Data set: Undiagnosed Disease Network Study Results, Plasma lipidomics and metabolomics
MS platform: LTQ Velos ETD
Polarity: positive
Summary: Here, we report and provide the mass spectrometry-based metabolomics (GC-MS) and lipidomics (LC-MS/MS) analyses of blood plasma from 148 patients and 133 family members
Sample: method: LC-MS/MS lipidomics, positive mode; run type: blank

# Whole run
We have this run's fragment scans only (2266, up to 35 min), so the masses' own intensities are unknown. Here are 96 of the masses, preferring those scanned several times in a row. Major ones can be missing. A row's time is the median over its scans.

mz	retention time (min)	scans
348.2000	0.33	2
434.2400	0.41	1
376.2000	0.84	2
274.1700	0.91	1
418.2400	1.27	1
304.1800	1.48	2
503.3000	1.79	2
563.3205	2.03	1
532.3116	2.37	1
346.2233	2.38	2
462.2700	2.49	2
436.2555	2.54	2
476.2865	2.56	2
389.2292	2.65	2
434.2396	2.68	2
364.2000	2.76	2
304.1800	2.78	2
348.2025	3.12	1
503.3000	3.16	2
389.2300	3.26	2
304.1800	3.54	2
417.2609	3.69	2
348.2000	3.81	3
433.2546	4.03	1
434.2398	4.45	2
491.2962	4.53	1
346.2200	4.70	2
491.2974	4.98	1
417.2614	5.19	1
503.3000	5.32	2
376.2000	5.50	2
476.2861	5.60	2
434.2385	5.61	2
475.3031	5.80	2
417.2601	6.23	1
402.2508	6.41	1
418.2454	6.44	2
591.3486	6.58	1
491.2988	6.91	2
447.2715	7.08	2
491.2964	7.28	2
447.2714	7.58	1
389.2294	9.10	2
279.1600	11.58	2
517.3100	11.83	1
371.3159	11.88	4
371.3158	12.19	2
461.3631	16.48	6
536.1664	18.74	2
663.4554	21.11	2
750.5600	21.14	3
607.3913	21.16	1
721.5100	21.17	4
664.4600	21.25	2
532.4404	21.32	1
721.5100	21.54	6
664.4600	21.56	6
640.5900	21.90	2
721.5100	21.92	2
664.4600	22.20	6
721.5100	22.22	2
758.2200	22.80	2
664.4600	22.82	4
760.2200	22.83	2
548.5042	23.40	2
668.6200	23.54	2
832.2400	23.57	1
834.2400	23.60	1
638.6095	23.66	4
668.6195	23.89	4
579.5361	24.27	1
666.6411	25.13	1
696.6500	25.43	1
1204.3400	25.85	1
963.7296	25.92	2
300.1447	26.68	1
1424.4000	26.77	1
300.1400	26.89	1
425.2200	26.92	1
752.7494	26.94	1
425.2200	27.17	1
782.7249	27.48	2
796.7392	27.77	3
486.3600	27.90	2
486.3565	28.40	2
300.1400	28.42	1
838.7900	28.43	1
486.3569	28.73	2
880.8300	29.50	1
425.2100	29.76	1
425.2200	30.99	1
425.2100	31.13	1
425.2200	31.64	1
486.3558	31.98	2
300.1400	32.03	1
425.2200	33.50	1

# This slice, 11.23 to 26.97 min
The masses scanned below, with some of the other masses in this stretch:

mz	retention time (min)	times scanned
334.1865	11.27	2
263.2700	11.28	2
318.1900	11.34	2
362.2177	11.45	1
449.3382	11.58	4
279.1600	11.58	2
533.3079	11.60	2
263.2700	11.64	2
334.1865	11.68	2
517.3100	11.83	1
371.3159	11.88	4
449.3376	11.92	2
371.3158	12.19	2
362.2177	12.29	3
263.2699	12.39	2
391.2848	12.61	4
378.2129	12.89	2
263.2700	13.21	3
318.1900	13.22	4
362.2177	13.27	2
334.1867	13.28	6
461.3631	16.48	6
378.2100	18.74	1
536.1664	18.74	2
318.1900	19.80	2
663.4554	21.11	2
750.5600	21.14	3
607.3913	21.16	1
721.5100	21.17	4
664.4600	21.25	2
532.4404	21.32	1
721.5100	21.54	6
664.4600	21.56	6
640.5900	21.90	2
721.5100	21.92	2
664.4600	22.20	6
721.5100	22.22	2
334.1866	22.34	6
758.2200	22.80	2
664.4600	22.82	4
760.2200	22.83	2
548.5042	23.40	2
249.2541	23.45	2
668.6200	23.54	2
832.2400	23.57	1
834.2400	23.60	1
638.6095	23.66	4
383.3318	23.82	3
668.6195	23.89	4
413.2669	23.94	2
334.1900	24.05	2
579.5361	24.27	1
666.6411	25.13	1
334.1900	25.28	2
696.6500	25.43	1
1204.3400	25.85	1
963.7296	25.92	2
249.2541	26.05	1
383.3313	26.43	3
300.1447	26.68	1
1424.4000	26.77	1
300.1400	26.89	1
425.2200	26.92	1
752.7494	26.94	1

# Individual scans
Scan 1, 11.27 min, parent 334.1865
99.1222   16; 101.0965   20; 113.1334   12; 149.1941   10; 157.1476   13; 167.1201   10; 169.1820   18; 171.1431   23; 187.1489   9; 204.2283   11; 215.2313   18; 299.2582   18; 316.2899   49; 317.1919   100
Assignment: Fragments with one fitting formula: 113.1334 C8H17+, 101.0965 C6H13O+.

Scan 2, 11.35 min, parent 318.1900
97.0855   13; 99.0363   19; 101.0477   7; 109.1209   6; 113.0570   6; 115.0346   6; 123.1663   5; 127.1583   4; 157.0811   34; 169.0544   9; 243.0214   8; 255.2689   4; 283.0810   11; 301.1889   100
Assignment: Composition C15H28NO6+; not identified further. A better scan would help confirm this. Estimated probability 0.97.

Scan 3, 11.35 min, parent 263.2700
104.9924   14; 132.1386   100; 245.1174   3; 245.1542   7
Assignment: Ion formula probably C14H35N2O2+. Estimated probability 0.74.
Peak assignments: m/z 132.1386 C7H18NO+

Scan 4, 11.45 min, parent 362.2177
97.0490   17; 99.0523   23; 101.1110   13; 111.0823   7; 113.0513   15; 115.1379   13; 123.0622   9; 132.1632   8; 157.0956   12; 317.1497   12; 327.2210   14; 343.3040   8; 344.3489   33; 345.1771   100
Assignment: Composition C17H32NO7+; not identified further. A better scan would help confirm this.

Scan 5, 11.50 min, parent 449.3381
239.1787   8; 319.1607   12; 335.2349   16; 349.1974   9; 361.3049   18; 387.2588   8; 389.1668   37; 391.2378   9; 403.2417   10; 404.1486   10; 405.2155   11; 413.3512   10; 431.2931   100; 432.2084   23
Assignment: Ion formula probably C26H45N2O4+. A better scan would help confirm this.

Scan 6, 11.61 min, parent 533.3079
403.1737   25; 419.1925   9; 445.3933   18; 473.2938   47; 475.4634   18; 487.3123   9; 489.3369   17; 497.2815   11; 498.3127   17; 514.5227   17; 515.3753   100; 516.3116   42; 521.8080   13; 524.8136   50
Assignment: Ion formula probably C30H45O8+. A better scan would help confirm this.

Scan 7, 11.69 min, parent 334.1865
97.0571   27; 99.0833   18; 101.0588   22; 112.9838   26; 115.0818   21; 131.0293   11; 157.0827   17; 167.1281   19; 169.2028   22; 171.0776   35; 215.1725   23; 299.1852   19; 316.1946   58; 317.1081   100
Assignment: Ion formula probably C15H28NO7+. A better scan would help confirm this. Some main peaks are unassigned, so the spectrum may be mixed.

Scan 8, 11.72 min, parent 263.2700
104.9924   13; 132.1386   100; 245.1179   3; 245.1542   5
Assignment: Ion formula probably C14H35N2O2+. Estimated probability 0.74.
Peak assignments: m/z 132.1386 C7H18NO+

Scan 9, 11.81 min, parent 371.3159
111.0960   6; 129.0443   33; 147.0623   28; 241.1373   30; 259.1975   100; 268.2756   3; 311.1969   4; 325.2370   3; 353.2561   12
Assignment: Composition C22H43O4+; not identified further. A better scan would help confirm this. Some main peaks are unassigned, so the spectrum may be mixed.

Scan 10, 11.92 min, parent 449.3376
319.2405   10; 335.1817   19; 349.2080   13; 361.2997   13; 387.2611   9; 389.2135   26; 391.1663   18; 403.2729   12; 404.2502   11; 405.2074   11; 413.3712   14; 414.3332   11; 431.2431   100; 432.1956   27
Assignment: Ion formula probably C26H45N2O4+. A better scan would help confirm this. Some main peaks are unassigned, so the spectrum may be mixed.

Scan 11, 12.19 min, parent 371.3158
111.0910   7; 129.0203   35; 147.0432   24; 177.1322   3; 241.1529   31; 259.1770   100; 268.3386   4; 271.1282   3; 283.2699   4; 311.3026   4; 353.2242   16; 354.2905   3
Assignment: Composition C22H43O4+; not identified further. A better scan would help confirm this. Some main peaks are unassigned, so the spectrum may be mixed.

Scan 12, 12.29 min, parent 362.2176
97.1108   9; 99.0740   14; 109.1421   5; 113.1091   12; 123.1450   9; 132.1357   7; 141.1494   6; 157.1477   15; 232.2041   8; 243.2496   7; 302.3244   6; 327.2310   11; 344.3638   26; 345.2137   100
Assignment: Ion formula probably C17H32NO7+. A better scan would help confirm this. Estimated probability 0.89.

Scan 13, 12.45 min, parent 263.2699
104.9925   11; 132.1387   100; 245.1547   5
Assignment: Ion formula probably C14H35N2O2+. Estimated probability 0.74.
Peak assignments: m/z 132.1387 C7H18NO+

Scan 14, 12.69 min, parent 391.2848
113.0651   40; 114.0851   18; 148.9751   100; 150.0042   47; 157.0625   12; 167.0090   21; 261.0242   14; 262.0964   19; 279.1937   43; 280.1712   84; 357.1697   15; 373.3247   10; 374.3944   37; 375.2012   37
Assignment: Ion formula probably C24H39O4+. A better scan would help confirm this. Some main peaks are unassigned, so the spectrum may be mixed.

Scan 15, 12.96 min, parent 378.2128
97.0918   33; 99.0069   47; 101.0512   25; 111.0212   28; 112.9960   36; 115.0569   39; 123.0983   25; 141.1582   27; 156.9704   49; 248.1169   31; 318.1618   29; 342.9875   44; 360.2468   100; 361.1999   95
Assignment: Ion formula probably C17H32NO8+. A better scan would help confirm this. Some main peaks are unassigned, so the spectrum may be mixed.

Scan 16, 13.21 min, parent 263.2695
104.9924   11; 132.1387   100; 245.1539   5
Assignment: Ion formula probably C14H35N2O2+. Estimated probability 0.74.
Peak assignments: m/z 132.1387 C7H18NO+

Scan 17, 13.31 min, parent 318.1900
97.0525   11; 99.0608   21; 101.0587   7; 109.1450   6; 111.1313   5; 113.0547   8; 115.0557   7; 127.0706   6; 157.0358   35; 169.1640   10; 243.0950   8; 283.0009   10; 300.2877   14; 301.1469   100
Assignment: Composition C15H28NO6+; not identified further. A better scan would help confirm this. Some main peaks are unassigned, so the spectrum may be mixed.

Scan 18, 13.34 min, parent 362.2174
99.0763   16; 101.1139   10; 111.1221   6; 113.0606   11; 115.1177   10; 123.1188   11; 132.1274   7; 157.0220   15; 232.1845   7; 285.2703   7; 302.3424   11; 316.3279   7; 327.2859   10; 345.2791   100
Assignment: Composition C17H32NO7+; not identified further. A better scan would help confirm this.

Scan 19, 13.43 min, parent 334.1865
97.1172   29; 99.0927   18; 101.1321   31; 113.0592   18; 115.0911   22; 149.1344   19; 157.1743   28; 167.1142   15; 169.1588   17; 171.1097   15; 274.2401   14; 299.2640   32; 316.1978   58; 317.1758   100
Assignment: Fragments with one fitting formula: 101.1321 C7H17+, 99.0927 C5H11N2+.

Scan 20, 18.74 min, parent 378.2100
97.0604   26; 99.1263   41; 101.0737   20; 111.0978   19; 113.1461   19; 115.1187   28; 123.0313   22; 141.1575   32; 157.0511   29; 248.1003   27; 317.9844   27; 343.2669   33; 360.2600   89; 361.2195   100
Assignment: No confident match or formula.

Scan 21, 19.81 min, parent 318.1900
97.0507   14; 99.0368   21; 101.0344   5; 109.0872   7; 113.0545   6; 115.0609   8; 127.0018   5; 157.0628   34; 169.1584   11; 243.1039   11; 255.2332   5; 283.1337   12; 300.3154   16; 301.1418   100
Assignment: Composition C15H28NO6+; not identified further. A better scan would help confirm this. Some main peaks are unassigned, so the spectrum may be mixed.

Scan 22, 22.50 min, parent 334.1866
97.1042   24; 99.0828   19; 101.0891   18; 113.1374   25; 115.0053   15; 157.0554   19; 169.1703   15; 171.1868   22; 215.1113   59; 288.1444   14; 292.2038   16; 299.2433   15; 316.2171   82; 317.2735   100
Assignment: Precursor loses C2H6O to 288.1444. Fragments with one fitting formula: 169.1703 C10H21N2+.

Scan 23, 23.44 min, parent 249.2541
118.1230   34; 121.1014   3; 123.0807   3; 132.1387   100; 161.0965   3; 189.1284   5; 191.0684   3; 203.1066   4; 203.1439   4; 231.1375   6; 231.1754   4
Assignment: Fragments with one fitting formula: 132.1387 C7H18NO+, 118.1230 C6H16NO+.

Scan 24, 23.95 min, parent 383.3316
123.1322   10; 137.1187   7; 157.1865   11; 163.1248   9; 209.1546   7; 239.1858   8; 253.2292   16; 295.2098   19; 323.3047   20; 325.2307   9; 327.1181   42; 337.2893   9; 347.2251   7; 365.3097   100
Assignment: Ion formula probably C27H43O+. A better scan would help confirm this.

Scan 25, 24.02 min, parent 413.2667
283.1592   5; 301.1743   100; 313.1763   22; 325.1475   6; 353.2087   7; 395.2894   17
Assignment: Ion formula probably C24H38NaO4+. A better scan would help confirm this.

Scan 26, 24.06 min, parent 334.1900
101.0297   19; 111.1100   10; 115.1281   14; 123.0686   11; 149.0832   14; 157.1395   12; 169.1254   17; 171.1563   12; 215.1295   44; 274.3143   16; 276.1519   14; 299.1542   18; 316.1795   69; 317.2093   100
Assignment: Precursor loses H2O to 316.1795, H2O + NH3 to 299.1542.

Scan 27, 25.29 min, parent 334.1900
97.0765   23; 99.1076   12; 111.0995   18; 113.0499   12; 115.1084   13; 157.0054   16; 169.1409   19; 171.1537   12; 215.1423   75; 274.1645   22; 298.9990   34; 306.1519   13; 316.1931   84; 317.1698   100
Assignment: Fragments with one fitting formula: 97.0765 C5H9N2+.

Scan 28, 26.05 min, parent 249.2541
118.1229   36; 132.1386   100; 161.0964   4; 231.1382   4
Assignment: Fragments with one fitting formula: 132.1386 C7H18NO+, 118.1229 C6H16NO+.

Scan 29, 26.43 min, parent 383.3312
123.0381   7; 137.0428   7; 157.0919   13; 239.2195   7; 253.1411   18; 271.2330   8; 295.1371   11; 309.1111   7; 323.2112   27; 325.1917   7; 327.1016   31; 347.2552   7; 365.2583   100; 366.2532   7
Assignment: Ion formula probably C27H43O+. A better scan would help confirm this.

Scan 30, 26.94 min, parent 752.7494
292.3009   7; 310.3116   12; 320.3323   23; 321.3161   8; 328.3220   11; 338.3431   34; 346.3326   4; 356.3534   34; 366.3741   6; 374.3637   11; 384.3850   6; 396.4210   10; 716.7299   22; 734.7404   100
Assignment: Tentatively the lipid Cer 48:0;O3 (C48H97NO4, [M+H]+). Estimated probability 0.60.
Peak assignments: m/z 734.7404 C48H96NO3+ | m/z 716.7299 C48H94NO2+ | m/z 396.4210 C26H54NO+ | m/z 384.3850 C24H50NO2+ | m/z 374.3637 C22H48NO3+ | m/z 366.3741 C24H48NO+ | m/z 356.3534 C22H46NO2+ | m/z 346.3326 C20H44NO3+ | m/z 338.3431 C22H44NO+ | m/z 328.3220 C20H42NO2+ | m/z 321.3161 C22H41O+ | m/z 320.3323 C22H42N+ | m/z 310.3116 C20H40NO+ | m/z 292.3009 C20H38N+

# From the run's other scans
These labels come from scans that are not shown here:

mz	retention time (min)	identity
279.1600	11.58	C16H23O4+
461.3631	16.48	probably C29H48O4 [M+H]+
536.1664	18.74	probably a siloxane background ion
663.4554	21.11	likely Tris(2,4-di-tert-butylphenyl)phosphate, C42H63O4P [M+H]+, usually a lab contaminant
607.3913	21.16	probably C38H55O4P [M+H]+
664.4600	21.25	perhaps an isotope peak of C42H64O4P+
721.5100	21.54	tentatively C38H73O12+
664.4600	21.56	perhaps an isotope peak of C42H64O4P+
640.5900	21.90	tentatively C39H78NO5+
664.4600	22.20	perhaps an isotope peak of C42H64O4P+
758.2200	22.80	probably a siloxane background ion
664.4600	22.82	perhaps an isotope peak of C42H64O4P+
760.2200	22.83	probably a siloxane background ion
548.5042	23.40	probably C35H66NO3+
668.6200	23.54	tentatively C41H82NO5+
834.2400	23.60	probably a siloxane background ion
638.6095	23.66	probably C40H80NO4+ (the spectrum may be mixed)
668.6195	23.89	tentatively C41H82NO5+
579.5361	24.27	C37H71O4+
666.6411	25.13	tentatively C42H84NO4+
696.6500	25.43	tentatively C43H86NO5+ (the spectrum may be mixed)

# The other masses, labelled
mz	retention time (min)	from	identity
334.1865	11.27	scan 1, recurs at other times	unlabelled (perhaps background, or a peak's tail)
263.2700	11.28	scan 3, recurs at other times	tentatively C14H35N2O2+ (perhaps background, or a peak's tail)
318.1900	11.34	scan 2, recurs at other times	probably C15H28NO6+ (perhaps background, or a peak's tail)
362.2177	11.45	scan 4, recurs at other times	probably C17H32NO7+ (perhaps background, or a peak's tail)
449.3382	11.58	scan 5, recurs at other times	tentatively C26H45N2O4+ (perhaps background, or a peak's tail)
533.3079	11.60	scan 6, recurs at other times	tentatively C30H45O8+ (perhaps background, or a peak's tail)
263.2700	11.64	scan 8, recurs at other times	tentatively C14H35N2O2+ (perhaps background, or a peak's tail)
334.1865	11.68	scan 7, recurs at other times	tentatively C15H28NO7+ (the spectrum may be mixed) (perhaps background, or a peak's tail)
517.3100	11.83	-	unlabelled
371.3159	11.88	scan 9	probably C22H43O4+ (the spectrum may be mixed)
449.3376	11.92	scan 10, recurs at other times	tentatively C26H45N2O4+ (the spectrum may be mixed) (perhaps background, or a peak's tail)
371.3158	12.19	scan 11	probably C22H43O4+ (the spectrum may be mixed)
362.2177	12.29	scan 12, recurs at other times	tentatively C17H32NO7+ (perhaps background, or a peak's tail)
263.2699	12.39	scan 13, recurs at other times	tentatively C14H35N2O2+ (perhaps background, or a peak's tail)
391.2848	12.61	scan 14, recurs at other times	tentatively C24H39O4+ (the spectrum may be mixed) (perhaps background, or a peak's tail)
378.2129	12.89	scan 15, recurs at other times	tentatively C17H32NO8+ (the spectrum may be mixed) (perhaps background, or a peak's tail)
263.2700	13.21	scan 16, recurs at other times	tentatively C14H35N2O2+ (perhaps background, or a peak's tail)
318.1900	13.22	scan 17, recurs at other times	probably C15H28NO6+ (the spectrum may be mixed) (perhaps background, or a peak's tail)
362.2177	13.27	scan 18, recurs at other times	probably C17H32NO7+ (perhaps background, or a peak's tail)
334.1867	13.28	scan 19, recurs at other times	unlabelled (perhaps background, or a peak's tail)
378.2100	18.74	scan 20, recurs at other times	unlabelled (perhaps background, or a peak's tail)
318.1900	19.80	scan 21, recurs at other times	probably C15H28NO6+ (the spectrum may be mixed) (perhaps background, or a peak's tail)
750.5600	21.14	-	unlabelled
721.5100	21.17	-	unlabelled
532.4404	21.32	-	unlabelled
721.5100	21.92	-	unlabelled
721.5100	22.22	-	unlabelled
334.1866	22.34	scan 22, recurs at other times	unlabelled (perhaps background, or a peak's tail)
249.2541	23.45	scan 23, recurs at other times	unlabelled (perhaps background, or a peak's tail)
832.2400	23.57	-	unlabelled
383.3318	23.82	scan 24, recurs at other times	tentatively C27H43O+ (perhaps background, or a peak's tail)
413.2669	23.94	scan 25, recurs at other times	tentatively C24H38NaO4+ (perhaps background, or a peak's tail)
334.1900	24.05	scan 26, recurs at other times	unlabelled (perhaps background, or a peak's tail)
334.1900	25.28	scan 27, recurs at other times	unlabelled (perhaps background, or a peak's tail)
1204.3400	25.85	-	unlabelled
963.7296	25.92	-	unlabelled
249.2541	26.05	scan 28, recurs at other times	unlabelled (perhaps background, or a peak's tail)
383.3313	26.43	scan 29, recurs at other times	tentatively C27H43O+ (perhaps background, or a peak's tail)
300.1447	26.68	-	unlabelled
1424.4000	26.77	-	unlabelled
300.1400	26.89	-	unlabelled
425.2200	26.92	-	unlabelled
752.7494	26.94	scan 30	tentatively Cer 48:0;O3, C48H97NO4 [M+H]+